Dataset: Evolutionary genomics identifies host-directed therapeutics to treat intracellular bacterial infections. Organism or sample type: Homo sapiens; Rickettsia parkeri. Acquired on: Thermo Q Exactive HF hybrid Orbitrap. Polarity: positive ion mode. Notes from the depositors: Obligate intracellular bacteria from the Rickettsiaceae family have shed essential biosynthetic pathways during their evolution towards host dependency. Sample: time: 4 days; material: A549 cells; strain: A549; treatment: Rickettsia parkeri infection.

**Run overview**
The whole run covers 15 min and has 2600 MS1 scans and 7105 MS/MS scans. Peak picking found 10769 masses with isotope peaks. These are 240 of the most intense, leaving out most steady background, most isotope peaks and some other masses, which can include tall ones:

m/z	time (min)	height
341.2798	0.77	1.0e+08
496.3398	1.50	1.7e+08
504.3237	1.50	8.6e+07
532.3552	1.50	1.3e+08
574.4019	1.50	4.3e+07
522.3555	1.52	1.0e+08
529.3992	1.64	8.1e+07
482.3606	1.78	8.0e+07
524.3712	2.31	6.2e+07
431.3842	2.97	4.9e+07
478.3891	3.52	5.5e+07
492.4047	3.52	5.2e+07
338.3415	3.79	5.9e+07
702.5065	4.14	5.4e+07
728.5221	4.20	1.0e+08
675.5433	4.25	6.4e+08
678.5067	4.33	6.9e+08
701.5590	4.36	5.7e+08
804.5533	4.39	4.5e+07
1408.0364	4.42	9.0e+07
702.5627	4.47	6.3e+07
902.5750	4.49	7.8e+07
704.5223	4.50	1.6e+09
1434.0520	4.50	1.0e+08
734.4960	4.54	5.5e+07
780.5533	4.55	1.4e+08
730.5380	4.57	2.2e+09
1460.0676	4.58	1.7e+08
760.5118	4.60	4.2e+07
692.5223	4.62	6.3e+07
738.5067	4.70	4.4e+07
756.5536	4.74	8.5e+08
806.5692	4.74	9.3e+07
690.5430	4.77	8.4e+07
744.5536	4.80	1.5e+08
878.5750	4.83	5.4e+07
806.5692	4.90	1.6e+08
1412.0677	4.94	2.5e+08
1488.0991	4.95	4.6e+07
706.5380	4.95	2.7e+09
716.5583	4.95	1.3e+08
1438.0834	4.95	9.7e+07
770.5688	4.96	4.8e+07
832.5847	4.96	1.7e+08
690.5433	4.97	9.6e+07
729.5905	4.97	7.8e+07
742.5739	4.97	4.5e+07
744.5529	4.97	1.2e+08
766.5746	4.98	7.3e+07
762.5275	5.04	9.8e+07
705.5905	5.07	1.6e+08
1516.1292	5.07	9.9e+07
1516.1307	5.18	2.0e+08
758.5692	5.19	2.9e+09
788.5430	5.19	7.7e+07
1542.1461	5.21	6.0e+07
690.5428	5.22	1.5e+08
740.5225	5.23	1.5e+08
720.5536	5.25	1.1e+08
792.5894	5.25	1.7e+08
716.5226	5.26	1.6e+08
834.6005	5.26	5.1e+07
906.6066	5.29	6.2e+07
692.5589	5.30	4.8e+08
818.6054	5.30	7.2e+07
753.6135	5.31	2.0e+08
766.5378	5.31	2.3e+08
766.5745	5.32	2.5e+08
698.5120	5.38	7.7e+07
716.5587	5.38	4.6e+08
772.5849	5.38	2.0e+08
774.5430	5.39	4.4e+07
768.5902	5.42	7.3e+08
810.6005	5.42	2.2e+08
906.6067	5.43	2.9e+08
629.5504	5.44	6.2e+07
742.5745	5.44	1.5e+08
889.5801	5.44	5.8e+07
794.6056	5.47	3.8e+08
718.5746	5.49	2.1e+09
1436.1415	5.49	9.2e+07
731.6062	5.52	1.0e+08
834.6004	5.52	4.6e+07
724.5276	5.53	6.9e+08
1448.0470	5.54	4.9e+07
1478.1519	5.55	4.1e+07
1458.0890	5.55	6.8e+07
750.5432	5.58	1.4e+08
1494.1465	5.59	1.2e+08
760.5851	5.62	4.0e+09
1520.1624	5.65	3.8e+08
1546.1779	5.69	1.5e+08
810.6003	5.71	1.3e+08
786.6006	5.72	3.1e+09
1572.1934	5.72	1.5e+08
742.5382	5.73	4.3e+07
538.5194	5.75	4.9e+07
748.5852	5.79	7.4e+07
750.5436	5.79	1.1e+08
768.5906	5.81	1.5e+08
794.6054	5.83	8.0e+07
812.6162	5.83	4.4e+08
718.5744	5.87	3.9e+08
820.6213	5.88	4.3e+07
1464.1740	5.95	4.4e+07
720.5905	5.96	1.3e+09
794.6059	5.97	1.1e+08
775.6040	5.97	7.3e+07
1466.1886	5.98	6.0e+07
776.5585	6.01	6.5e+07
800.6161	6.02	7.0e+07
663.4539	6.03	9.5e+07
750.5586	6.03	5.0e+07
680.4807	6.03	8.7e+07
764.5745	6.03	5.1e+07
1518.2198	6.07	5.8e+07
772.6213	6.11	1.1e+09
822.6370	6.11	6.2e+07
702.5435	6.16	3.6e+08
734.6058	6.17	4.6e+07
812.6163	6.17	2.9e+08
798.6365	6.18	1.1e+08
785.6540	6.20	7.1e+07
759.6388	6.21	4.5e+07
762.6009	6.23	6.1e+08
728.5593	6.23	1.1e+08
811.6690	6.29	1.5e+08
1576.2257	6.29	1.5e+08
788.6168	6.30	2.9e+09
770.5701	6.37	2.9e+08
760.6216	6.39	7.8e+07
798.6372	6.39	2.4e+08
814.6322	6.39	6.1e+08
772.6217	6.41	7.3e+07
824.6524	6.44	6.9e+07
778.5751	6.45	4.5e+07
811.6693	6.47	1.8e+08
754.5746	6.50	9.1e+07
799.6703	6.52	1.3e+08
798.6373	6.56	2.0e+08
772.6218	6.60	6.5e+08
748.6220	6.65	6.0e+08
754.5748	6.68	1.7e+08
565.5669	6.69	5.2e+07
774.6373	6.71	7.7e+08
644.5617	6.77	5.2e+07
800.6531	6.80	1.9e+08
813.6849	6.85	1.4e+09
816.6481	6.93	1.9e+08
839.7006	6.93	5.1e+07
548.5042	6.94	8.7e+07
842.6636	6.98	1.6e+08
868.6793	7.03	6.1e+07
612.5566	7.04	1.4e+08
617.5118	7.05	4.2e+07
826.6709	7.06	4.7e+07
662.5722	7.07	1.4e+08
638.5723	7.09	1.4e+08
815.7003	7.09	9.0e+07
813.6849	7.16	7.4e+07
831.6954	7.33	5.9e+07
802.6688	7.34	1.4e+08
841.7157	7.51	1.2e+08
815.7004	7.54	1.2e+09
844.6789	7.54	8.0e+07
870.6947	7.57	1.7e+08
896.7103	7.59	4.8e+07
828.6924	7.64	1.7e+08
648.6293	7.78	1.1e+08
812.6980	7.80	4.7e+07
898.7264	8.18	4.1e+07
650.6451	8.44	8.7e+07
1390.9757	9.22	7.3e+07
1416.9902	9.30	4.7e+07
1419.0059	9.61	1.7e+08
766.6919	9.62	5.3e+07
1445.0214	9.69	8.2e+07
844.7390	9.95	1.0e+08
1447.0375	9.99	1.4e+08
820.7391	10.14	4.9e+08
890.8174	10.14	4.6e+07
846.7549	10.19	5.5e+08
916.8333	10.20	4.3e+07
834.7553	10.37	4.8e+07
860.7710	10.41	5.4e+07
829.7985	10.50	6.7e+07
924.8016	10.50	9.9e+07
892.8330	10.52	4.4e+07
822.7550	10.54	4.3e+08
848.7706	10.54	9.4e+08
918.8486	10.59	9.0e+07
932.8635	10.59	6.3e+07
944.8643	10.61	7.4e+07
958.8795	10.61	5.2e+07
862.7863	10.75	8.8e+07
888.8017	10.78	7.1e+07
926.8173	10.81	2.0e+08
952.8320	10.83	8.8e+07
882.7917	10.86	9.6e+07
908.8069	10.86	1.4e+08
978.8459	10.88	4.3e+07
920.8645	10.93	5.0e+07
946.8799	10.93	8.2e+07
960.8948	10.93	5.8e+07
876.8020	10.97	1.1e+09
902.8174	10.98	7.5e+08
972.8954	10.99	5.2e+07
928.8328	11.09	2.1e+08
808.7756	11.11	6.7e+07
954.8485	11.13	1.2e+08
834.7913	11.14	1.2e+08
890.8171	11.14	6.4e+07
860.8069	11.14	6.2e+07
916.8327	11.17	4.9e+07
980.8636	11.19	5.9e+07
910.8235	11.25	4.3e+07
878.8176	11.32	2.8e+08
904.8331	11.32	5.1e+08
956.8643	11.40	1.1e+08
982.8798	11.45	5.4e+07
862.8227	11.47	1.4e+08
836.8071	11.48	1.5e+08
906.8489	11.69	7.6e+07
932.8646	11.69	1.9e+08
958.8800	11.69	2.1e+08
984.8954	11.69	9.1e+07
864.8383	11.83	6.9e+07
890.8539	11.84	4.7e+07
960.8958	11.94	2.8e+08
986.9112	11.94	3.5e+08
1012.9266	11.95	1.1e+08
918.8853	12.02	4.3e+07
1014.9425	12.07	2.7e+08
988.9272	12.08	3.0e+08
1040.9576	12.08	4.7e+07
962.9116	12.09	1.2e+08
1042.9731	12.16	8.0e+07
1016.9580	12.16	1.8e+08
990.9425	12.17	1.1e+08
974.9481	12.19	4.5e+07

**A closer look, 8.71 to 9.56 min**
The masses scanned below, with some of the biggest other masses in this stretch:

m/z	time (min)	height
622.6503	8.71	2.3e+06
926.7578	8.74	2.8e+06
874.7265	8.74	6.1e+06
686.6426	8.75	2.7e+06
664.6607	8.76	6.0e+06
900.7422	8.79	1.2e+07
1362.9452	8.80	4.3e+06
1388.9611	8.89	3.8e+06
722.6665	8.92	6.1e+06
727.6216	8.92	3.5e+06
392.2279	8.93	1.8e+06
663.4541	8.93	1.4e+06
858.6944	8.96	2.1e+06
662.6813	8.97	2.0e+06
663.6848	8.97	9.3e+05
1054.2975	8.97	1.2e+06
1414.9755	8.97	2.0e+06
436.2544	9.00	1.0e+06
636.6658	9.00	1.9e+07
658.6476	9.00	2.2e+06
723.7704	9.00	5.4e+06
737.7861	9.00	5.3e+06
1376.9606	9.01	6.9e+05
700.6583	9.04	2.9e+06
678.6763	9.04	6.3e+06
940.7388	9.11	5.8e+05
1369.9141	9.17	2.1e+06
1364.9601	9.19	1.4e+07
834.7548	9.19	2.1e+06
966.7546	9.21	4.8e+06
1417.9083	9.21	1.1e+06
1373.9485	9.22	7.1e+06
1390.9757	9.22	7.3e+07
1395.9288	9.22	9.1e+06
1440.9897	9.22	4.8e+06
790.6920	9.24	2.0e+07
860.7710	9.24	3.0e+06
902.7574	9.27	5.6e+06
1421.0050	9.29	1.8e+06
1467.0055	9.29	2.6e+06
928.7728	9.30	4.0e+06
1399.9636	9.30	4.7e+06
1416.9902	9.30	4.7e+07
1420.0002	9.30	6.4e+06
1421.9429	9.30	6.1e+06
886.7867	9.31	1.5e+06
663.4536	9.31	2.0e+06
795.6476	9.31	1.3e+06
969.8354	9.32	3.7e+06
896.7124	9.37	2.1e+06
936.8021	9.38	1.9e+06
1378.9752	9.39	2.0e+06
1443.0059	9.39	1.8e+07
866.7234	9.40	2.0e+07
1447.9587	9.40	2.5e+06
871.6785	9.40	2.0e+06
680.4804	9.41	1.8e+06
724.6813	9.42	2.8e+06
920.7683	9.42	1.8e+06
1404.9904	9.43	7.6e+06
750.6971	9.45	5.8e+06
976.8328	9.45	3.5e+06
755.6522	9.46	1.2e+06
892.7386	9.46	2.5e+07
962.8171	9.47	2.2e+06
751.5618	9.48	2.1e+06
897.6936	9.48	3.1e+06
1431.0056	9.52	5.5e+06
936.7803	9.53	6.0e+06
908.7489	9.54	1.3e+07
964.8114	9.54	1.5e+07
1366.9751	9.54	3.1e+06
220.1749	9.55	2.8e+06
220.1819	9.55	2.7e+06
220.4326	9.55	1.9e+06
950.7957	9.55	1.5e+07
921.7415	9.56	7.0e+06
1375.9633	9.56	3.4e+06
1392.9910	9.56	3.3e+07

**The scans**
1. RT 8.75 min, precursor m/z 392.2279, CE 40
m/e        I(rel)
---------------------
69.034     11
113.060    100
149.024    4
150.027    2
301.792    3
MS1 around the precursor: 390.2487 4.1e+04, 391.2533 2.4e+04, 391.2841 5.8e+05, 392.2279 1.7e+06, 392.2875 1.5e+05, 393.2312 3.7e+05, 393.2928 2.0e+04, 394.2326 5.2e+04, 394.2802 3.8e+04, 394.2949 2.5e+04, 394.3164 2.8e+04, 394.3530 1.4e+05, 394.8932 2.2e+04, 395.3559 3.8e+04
Tentatively C=C(C)C(=O)OCCOCCOCCOCCOCCOC(=O)C(=C)C or a related isomer (C18H30O8, [M+NH4]+).
Chance of each structure for C18H30O8 [M+NH4]+:
  C=C(C)C(=O)OCCOCCOCCOCCOCCOC(=O)C(=C)C, p=0.37
  not listed, p=0.63
Assigned peaks:
  149.024 C8H5O3+
  113.060 C6H9O2+
  69.034 C4H5O+

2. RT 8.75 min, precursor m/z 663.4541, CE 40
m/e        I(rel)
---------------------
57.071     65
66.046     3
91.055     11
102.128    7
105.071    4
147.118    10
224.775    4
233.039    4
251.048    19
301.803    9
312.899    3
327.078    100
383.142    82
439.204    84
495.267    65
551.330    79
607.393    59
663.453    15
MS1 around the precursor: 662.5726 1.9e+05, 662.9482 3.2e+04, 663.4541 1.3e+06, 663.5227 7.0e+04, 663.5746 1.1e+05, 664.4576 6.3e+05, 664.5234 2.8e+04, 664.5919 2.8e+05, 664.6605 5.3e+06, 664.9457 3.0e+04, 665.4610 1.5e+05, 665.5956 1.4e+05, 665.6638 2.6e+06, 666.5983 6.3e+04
Small ions: 147.118 C11H15+, 102.128 C6H16N+, 91.055 C7H7+.

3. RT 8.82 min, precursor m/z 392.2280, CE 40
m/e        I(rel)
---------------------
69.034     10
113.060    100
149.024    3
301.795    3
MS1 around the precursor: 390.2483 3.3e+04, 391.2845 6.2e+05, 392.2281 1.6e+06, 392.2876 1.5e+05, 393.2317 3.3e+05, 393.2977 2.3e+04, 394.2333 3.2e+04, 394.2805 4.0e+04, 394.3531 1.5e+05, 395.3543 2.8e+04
Tentatively C=C(C)C(=O)OCCOCCOCCOCCOCCOC(=O)C(=C)C (C18H30O8, [M+NH4]+).
Chance of each structure for C18H30O8 [M+NH4]+:
  C=C(C)C(=O)OCCOCCOCCOCCOCCOC(=O)C(=C)C, p=0.68
  not listed, p=0.32
Assigned peaks:
  113.060 C6H9O2+
  69.034 C4H5O+

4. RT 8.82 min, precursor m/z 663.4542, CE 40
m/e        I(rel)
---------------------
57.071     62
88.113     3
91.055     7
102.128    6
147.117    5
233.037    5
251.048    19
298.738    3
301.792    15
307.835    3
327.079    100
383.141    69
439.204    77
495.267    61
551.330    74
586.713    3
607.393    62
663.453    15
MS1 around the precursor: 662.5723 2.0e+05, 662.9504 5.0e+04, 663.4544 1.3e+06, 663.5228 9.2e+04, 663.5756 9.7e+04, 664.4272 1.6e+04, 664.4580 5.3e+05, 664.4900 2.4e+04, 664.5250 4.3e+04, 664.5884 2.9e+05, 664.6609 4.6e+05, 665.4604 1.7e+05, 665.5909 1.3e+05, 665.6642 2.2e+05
Small ions: 102.128 C6H16N+, 91.055 C7H7+.

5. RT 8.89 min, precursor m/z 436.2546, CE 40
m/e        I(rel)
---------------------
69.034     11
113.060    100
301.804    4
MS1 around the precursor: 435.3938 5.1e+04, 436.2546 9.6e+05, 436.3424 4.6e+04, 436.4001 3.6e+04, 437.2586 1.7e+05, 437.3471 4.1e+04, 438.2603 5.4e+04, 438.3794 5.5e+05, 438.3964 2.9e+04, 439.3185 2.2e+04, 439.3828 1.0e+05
Tentatively C=C(C)C(=O)OCCOCCOCCOCCOCCOCCOC(=O)C(=C)C (C20H34O9, [M+NH4]+). Likely class: Carboxylic acids and derivatives.
Chance of each structure for C20H34O9 [M+NH4]+:
  C=C(C)C(=O)OCCOCCOCCOCCOCCOCCOC(=O)C(=C)C, p=0.68
  not listed, p=0.32
Assigned peaks:
  113.060 C6H9O2+
  69.034 C4H5O+

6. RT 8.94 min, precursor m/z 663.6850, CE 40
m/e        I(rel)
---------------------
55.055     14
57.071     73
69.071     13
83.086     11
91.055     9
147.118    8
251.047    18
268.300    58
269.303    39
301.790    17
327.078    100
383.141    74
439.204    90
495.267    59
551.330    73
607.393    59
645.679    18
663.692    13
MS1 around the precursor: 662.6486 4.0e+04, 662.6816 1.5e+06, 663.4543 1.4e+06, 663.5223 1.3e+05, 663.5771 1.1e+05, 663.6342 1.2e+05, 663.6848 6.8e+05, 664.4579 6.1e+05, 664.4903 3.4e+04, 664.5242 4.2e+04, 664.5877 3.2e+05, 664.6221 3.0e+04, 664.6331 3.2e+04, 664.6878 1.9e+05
Ion formula probably C44H88NO2+. The selected precursor is its M+1 isotope peak. The spectrum may be mixed.

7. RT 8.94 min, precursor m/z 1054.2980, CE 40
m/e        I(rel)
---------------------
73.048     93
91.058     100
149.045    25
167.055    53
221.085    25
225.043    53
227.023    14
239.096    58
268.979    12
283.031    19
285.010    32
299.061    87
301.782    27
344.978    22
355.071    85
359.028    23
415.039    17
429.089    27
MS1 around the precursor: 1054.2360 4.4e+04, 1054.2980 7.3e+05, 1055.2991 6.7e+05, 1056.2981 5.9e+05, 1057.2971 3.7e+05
Reads as siloxane background ion.

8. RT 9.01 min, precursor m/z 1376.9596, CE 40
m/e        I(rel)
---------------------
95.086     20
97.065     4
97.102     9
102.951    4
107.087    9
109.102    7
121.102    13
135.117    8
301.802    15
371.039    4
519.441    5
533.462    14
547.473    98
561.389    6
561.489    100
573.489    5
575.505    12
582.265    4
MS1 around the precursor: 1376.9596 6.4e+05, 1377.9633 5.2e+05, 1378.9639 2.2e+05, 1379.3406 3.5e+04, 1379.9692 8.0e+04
Small ions: 135.117 C10H15+, 121.102 C9H13+, 109.102 C8H13+, 107.087 C8H11+, 97.102 C7H13+, 95.086 C7H11+.

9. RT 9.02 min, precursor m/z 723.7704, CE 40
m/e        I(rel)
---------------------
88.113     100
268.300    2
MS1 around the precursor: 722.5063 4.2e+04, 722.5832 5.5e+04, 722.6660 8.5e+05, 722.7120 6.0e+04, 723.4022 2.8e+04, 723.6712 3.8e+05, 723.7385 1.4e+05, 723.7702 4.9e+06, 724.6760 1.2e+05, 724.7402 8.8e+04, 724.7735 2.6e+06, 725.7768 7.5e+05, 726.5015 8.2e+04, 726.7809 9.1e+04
Ranked ion formulas (unconfirmed): C47H99N2O2+, score 0.69. Small ions: 88.113 C5H14N+.

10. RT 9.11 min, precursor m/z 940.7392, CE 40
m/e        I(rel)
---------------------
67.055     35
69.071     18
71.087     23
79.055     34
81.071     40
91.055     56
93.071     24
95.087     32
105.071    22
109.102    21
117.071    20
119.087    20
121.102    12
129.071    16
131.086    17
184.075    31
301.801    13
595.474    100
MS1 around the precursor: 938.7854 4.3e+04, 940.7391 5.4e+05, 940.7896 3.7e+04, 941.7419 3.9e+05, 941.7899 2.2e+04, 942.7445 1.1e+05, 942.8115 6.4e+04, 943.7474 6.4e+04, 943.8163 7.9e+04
Small ions: 131.086 C10H11+, 129.071 C10H9+, 121.102 C9H13+, 119.087 C9H11+, 117.071 C9H9+, 109.102 C8H13+, 105.071 C8H9+, 95.087 C7H11+, 93.071 C7H9+, 91.055 C7H7+, 81.071 C6H9+. Often a marker: 91.055 (benzyl or tropylium); isomers are possible.

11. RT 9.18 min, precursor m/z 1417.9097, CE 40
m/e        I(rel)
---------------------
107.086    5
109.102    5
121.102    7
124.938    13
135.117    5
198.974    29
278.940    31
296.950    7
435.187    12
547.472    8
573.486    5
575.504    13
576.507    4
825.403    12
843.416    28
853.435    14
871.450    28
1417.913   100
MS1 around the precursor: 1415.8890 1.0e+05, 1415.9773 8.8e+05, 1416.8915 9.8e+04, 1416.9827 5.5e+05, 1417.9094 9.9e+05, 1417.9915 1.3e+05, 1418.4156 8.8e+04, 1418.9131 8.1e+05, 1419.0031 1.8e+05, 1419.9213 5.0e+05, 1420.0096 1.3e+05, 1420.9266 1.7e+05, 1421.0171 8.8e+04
Small ions: 135.117 C10H15+, 121.102 C9H13+, 109.102 C8H13+, 107.086 C8H11+.

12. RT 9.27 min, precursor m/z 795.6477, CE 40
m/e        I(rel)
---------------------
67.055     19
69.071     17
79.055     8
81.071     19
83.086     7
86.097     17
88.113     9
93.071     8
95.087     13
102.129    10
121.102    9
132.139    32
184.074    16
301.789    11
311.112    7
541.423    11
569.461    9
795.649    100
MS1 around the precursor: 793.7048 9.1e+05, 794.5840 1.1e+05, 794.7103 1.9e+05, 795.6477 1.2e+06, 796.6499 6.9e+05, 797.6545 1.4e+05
Small ions: 132.139 C7H18NO+, 121.102 C9H13+, 102.129 C6H16N+, 95.087 C7H11+, 93.071 C7H9+, 88.113 C5H14N+, 86.097 C5H12N+, 83.086 C6H11+, 81.071 C6H9+, 79.055 C6H7+.

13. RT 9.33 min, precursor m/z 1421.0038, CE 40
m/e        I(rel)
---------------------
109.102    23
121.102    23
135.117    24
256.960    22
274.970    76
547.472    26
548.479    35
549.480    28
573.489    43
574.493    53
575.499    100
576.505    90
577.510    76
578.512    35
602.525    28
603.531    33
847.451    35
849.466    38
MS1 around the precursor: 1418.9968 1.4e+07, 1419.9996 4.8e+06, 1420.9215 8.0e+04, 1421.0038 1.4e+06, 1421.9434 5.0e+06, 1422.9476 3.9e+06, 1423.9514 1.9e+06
Small ions: 135.117 C10H15+, 121.102 C9H13+, 109.102 C8H13+.

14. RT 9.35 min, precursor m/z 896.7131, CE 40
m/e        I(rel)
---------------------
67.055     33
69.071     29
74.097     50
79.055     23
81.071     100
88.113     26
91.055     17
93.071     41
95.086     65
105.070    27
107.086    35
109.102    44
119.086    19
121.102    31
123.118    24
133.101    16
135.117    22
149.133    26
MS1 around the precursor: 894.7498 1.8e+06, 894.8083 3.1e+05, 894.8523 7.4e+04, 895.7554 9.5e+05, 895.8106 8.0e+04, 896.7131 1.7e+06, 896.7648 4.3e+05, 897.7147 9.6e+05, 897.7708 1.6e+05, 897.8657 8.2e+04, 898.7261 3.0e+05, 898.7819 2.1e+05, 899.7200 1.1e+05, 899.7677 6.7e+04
Small ions: 135.117 C10H15+, 123.118 C9H15+, 121.102 C9H13+, 119.086 C9H11+, 109.102 C8H13+, 107.086 C8H11+, 105.070 C8H9+, 95.086 C7H11+, 93.071 C7H9+, 91.055 C7H7+, 88.113 C5H14N+, 81.071 C6H9+, 74.097 C4H12N+, 69.071 C5H9+, 67.055 C5H7+. Often a marker: 91.055 (benzyl or tropylium); isomers are possible.

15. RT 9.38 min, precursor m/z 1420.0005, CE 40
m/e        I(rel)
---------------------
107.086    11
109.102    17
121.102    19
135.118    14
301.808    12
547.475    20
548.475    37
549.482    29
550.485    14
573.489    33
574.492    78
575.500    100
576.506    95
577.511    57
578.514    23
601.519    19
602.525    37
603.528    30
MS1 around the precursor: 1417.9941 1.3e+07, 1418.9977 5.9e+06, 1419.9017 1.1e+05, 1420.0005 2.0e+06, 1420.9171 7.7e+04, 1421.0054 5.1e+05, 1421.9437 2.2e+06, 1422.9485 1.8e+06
Small ions: 135.118 C10H15+, 121.102 C9H13+, 109.102 C8H13+, 107.086 C8H11+.

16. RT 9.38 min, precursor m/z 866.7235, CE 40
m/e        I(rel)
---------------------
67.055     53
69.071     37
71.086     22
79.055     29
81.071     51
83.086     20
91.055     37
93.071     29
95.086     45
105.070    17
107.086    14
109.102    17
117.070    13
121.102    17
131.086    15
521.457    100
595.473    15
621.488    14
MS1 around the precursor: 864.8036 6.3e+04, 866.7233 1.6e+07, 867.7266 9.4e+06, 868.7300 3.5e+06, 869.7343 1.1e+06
Level 3: TG 52:7 | C55H92O6 | [M+NH4]+.
Assigned peaks:
  131.086 C10H11+
  121.102 C9H13+
  117.070 C9H9+
  109.102 C8H13+
  107.086 C8H11+
  105.070 C8H9+
  95.086 C7H11+
  93.071 C7H9+
  91.055 C7H7+
  83.086 C6H11+
  81.071 C6H9+
  79.055 C6H7+
  71.086 C5H11+
  69.071 C5H9+
  67.055 C5H7+

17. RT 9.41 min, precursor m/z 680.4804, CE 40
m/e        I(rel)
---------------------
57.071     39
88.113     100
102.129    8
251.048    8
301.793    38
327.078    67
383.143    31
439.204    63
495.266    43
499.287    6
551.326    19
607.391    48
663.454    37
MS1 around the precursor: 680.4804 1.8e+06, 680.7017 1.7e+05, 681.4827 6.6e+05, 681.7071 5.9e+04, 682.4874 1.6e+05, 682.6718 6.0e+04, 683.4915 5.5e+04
Composition C42H67NO4P+; not identified further. This ion alone may not settle the call.

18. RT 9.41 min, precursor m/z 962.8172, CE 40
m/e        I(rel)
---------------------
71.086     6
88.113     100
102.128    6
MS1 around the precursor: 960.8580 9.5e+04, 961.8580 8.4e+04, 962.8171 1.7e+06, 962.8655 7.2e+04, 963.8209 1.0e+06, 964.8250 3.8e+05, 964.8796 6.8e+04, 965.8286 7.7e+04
Ion formula probably C62H108NO6+.
Assigned peaks:
  71.086 C5H11+

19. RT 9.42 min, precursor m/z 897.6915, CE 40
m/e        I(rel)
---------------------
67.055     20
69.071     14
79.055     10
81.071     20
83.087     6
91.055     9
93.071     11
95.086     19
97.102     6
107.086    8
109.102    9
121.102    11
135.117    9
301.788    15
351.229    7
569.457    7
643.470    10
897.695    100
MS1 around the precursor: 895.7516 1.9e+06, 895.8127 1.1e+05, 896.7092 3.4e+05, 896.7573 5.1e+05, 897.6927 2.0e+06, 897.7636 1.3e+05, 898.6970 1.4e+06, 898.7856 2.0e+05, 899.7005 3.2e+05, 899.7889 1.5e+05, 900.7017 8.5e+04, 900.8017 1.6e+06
C57H94NaO6+; most likely C57H94O6 as [M+Na]+. No structure assigned. Likely class: Glycerolipids.
Assigned peaks:
  897.695 C57H94NaO6+ precursor
  569.457 C35H62NaO4+
  135.117 C10H15+
  121.102 C9H13+
  109.102 C8H13+
  107.086 C8H11+
  97.102 C7H13+
  95.086 C7H11+
  93.071 C7H9+
  91.055 C7H7+
  83.087 C6H11+
  81.071 C6H9+
  79.055 C6H7+
  69.071 C5H9+
  67.055 C5H7+

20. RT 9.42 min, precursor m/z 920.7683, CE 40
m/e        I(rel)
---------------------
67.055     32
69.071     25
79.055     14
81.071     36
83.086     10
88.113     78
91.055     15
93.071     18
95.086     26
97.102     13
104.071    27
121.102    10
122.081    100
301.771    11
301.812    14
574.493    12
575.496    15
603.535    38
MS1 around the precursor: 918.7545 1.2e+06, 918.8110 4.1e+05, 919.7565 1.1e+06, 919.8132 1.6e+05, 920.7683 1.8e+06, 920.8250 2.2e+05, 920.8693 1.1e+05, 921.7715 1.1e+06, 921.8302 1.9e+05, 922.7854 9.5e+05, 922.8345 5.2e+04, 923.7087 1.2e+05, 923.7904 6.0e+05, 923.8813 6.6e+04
Small ions: 122.081 C4H12NO3+, 121.102 C9H13+, 104.071 C4H10NO2+, 97.102 C7H13+, 95.086 C7H11+, 93.071 C7H9+, 91.055 C7H7+, 88.113 C5H14N+, 83.086 C6H11+, 81.071 C6H9+, 79.055 C6H7+, 69.071 C5H9+, 67.055 C5H7+.

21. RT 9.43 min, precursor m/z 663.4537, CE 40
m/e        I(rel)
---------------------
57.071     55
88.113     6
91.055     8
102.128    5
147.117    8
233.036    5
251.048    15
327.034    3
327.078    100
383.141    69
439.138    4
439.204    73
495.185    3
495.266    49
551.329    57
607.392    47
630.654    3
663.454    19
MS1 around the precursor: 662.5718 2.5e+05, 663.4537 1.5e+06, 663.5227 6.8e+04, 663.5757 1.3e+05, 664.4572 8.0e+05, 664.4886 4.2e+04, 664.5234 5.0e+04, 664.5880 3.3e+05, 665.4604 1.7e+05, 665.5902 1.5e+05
Ion formula probably C42H64O4P+. This spectrum alone may not be enough to confirm it.

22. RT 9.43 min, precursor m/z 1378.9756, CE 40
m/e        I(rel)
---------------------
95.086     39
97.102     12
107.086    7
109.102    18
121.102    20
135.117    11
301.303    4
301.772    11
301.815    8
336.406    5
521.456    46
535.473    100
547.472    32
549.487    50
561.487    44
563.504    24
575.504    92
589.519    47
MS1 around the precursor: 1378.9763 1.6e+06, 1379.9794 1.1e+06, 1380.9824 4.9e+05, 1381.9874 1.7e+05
Small ions: 135.117 C10H15+, 121.102 C9H13+, 109.102 C8H13+, 107.086 C8H11+, 97.102 C7H13+, 95.086 C7H11+.

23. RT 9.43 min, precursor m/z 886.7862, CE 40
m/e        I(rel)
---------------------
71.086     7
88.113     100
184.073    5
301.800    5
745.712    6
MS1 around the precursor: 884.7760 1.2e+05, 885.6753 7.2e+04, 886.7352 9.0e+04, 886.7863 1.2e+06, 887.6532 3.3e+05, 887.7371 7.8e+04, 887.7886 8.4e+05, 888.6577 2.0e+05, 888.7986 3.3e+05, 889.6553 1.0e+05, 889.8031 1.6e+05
Small ions: 88.113 C5H14N+, 71.086 C5H11+.

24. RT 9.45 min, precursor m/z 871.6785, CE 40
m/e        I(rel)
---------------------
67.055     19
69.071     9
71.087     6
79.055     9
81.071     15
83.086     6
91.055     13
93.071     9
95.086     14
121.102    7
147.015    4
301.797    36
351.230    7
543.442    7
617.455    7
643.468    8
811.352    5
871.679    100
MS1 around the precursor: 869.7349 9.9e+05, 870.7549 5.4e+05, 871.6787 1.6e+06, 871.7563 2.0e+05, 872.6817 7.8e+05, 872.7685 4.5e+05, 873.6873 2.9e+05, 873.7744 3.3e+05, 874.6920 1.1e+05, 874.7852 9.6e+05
Appears at about the same time as scan 16, and together they fit one molecule, C55H92O6, as [M+NH4]+ there and [M+Na]+ here. So this ion is probably C55H92NaO6+.
Assigned peaks:
  871.679 C55H92NaO6+ precursor
  543.442 C33H60NaO4+
  121.102 C9H13+
  95.086 C7H11+
  93.071 C7H9+
  91.055 C7H7+
  83.086 C6H11+
  81.071 C6H9+
  79.055 C6H7+
  71.087 C5H11+
  69.071 C5H9+
  67.055 C5H7+

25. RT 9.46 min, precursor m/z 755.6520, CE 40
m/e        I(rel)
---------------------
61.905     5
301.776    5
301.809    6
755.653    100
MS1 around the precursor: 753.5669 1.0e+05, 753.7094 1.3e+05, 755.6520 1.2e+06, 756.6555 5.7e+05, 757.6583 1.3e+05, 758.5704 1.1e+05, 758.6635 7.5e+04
Composition C47H88NaO5+; not identified further. This ion alone may not settle the call.

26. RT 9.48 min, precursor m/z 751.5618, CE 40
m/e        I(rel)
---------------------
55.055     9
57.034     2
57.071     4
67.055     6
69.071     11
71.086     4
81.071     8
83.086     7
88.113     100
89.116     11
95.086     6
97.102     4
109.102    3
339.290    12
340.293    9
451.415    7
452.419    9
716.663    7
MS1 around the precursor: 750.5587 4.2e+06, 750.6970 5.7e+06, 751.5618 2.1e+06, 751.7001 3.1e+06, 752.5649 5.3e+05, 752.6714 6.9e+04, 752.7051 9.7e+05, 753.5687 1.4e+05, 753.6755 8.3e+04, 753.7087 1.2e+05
Small ions: 95.086 C7H11+, 88.113 C5H14N+, 83.086 C6H11+, 81.071 C6H9+, 69.071 C5H9+, 67.055 C5H7+. The spectrum may be mixed.

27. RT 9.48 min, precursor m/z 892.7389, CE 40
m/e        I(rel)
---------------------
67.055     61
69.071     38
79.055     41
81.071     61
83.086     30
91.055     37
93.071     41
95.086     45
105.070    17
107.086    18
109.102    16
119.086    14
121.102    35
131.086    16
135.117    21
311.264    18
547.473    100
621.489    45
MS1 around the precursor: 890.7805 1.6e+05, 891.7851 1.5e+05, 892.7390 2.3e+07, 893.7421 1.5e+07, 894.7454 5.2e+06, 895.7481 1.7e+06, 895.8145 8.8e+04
Appears at about the same time as scan 19, and together they fit one molecule, C57H94O6, as [M+Na]+ there and [M+NH4]+ here. Lipid: TG 54:8 (C57H94O6, [M+NH4]+).
Assigned peaks:
  135.117 C10H15+
  131.086 C10H11+
  121.102 C9H13+
  119.086 C9H11+
  109.102 C8H13+
  107.086 C8H11+
  105.070 C8H9+
  95.086 C7H11+
  93.071 C7H9+
  91.055 C7H7+
  83.086 C6H11+
  81.071 C6H9+
  79.055 C6H7+
  69.071 C5H9+
  67.055 C5H7+

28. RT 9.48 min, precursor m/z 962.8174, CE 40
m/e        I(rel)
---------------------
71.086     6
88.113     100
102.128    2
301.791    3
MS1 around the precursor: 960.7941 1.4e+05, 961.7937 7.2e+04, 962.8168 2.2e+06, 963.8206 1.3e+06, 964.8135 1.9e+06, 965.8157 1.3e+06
Ion formula probably C62H108NO6+.
Assigned peaks:
  71.086 C5H11+

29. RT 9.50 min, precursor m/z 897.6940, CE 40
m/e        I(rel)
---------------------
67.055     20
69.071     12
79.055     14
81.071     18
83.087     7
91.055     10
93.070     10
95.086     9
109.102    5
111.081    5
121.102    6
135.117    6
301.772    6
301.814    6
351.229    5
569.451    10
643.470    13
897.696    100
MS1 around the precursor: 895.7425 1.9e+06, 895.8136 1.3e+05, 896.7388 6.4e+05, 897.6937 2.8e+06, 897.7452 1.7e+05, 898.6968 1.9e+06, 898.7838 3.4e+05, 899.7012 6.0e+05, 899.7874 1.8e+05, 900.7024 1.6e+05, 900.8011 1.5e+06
Comes out with scan 27, and together they fit one molecule, C57H94O6, as [M+NH4]+ there and [M+Na]+ here. So this ion is probably C57H94NaO6+.
Assigned peaks:
  897.696 C57H94NaO6+ precursor
  135.117 C10H15+
  121.102 C9H13+
  111.081 C7H11O+
  109.102 C8H13+
  95.086 C7H11+
  93.070 C7H9+
  91.055 C7H7+
  83.087 C6H11+
  81.071 C6H9+
  79.055 C6H7+
  69.071 C5H9+
  67.055 C5H7+

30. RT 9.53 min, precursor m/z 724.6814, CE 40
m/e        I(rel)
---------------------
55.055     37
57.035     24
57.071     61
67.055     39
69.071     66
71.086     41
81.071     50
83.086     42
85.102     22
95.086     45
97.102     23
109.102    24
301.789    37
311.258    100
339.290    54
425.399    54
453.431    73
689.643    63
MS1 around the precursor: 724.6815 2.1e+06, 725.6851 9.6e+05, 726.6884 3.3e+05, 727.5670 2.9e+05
Composition C45H90NO5+; not identified further. Likely class: Glycerolipids.
Assigned peaks:
  109.102 C8H13+
  97.102 C7H13+
  95.086 C7H11+
  85.102 C6H13+
  83.086 C6H11+
  81.071 C6H9+
  71.086 C5H11+
  69.071 C5H9+
  67.055 C5H7+
  57.071 C4H9+
  57.035 C3H5O+
  55.055 C4H7+

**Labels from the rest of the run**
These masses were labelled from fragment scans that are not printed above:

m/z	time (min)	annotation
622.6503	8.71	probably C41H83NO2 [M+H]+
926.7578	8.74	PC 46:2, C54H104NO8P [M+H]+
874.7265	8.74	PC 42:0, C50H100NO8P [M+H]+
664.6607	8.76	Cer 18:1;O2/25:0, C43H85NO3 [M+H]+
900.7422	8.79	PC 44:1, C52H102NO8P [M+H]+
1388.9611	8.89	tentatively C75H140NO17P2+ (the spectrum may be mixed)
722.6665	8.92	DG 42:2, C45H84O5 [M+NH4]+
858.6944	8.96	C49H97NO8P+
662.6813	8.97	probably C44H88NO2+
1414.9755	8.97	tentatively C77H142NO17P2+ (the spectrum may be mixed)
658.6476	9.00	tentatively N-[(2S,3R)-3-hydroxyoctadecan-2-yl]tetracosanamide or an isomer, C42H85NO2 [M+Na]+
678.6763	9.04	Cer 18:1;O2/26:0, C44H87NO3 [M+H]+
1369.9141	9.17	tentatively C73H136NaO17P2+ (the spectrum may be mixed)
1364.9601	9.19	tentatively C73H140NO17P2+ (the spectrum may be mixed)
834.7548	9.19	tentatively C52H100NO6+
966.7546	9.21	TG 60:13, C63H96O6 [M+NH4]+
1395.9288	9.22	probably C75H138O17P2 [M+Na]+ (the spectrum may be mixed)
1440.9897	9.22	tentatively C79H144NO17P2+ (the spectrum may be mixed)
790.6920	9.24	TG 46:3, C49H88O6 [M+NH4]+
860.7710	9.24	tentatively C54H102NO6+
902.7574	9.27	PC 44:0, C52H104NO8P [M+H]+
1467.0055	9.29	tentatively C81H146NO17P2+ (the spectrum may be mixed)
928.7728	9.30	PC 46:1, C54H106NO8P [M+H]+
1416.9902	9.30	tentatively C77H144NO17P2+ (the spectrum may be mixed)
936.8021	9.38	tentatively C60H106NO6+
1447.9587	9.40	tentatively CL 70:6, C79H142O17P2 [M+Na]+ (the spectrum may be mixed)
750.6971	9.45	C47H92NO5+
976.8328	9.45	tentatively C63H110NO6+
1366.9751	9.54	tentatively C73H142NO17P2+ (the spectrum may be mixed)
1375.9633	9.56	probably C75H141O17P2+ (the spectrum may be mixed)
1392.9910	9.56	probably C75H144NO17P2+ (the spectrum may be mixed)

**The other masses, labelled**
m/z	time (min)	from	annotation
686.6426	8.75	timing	probably [M+Na]+ of the molecule that gives 664.6607 (Cer 18:1;O2/25:0)
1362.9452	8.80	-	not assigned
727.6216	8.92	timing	probably [M+Na]+ of the molecule that gives 722.6665 (DG 42:2)
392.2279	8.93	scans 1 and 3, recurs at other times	tentatively C=C(C)C(=O)OCCOCCOCCOCCOCCOC(=O)C(=C)C or an isomer, C18H30O8 [M+NH4]+, usually a lab contaminant (perhaps background, or a peak's tail)
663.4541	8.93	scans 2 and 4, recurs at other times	not assigned (perhaps background, or a peak's tail)
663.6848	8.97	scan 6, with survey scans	probably an isotope peak of 662.6813
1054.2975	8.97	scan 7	probably a siloxane background ion
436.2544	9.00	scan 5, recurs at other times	tentatively C=C(C)C(=O)OCCOCCOCCOCCOCCOCCOC(=O)C(=C)C, C20H34O9 [M+NH4]+, usually a lab contaminant (perhaps background, or a peak's tail)
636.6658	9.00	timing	probably [M+H]+ of the molecule that gives 658.6476 (C42H85NO2)
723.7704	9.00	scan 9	not assigned
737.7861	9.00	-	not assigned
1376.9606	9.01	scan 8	not assigned
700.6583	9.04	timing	probably [M+Na]+ of the molecule that gives 678.6763 (Cer 18:1;O2/26:0)
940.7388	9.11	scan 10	not assigned
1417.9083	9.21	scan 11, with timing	probably [M+2Na-H]+ of the molecule that gives 1395.9288 (C75H138O17P2)
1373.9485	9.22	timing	probably [M+H]+ of the molecule that gives 1395.9288 (C75H138O17P2)
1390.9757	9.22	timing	probably [M+NH4]+ of the molecule that gives 1395.9288 (C75H138O17P2)
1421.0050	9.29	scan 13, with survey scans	probably an isotope peak of 1416.9902
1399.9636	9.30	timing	probably [M+H]+ of the molecule that gives 1416.9902 (tentatively C77H140O17P2)
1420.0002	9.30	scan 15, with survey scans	probably an isotope peak of 1416.9902
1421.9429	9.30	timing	probably [M+Na]+ of the molecule that gives 1416.9902 (tentatively C77H140O17P2)
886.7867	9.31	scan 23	not assigned
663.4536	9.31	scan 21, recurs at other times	tentatively C42H64O4P+ (perhaps background, or a peak's tail)
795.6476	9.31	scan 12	not assigned
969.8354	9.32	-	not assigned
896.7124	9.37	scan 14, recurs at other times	not assigned (perhaps background, or a peak's tail)
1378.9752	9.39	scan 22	not assigned
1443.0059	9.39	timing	probably [M+NH4]+ of the molecule that gives 1447.9587 (tentatively CL 70:6)
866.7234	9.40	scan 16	TG 52:7, C55H92O6 [M+NH4]+
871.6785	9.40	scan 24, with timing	probably [M+Na]+ of the molecule that gives 866.7234 (TG 52:7)
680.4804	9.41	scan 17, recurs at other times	probably C42H67NO4P+ (perhaps background, or a peak's tail)
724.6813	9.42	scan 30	C45H90NO5+
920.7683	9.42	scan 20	not assigned
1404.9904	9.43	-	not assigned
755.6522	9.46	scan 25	probably C47H88NaO5+
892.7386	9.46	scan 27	TG 54:8, C57H94O6 [M+NH4]+
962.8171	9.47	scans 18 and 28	tentatively C62H108NO6+
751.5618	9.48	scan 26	not assigned
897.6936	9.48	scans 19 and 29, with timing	probably [M+Na]+ of the molecule that gives 892.7386 (TG 54:8)
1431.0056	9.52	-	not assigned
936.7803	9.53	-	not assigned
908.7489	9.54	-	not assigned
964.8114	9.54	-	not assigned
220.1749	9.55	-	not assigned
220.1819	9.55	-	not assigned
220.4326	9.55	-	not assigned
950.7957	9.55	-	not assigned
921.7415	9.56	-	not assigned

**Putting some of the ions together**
- At 8.76 min, 2 masses probably come from one molecule, Cer 18:1;O2/25:0 (C43H85NO3): 664.6607 [M+H]+ and 686.6426 [M+Na]+.
- At 8.92 min, 2 masses probably come from one molecule, DG 42:2 (C45H84O5): 722.6665 [M+NH4]+ and 727.6216 [M+Na]+.
- At 9.00 min, 2 masses probably come from one molecule, tentatively N-[(2S,3R)-3-hydroxyoctadecan-2-yl]tetracosanamide or an isomer (C42H85NO2): 658.6476 [M+Na]+ and 636.6658 [M+H]+.
- At 9.04 min, 2 masses probably come from one molecule, Cer 18:1;O2/26:0 (C44H87NO3): 678.6763 [M+H]+ and 700.6583 [M+Na]+.
- At 9.22 min, 4 masses probably come from one molecule, C75H138O17P2: 1395.9288 [M+Na]+, 1373.9485 [M+H]+, 1390.9757 [M+NH4]+ and 1417.9083 [M+2Na-H]+.
- At 9.30 min, 3 masses probably come from one molecule, C77H140O17P2: 1416.9902 [M+NH4]+, 1399.9636 [M+H]+ and 1421.9429 [M+Na]+.
- At 9.40 min, 2 masses probably come from one molecule, TG 52:7 (C55H92O6): 866.7234 [M+NH4]+ and 871.6785 [M+Na]+.
- At 9.40 min, 2 masses probably come from one molecule, tentatively CL 70:6 (C79H142O17P2): 1447.9587 [M+Na]+ and 1443.0059 [M+NH4]+.
- At 9.46 min, 2 masses probably come from one molecule, TG 54:8 (C57H94O6): 892.7386 [M+NH4]+ and 897.6936 [M+Na]+.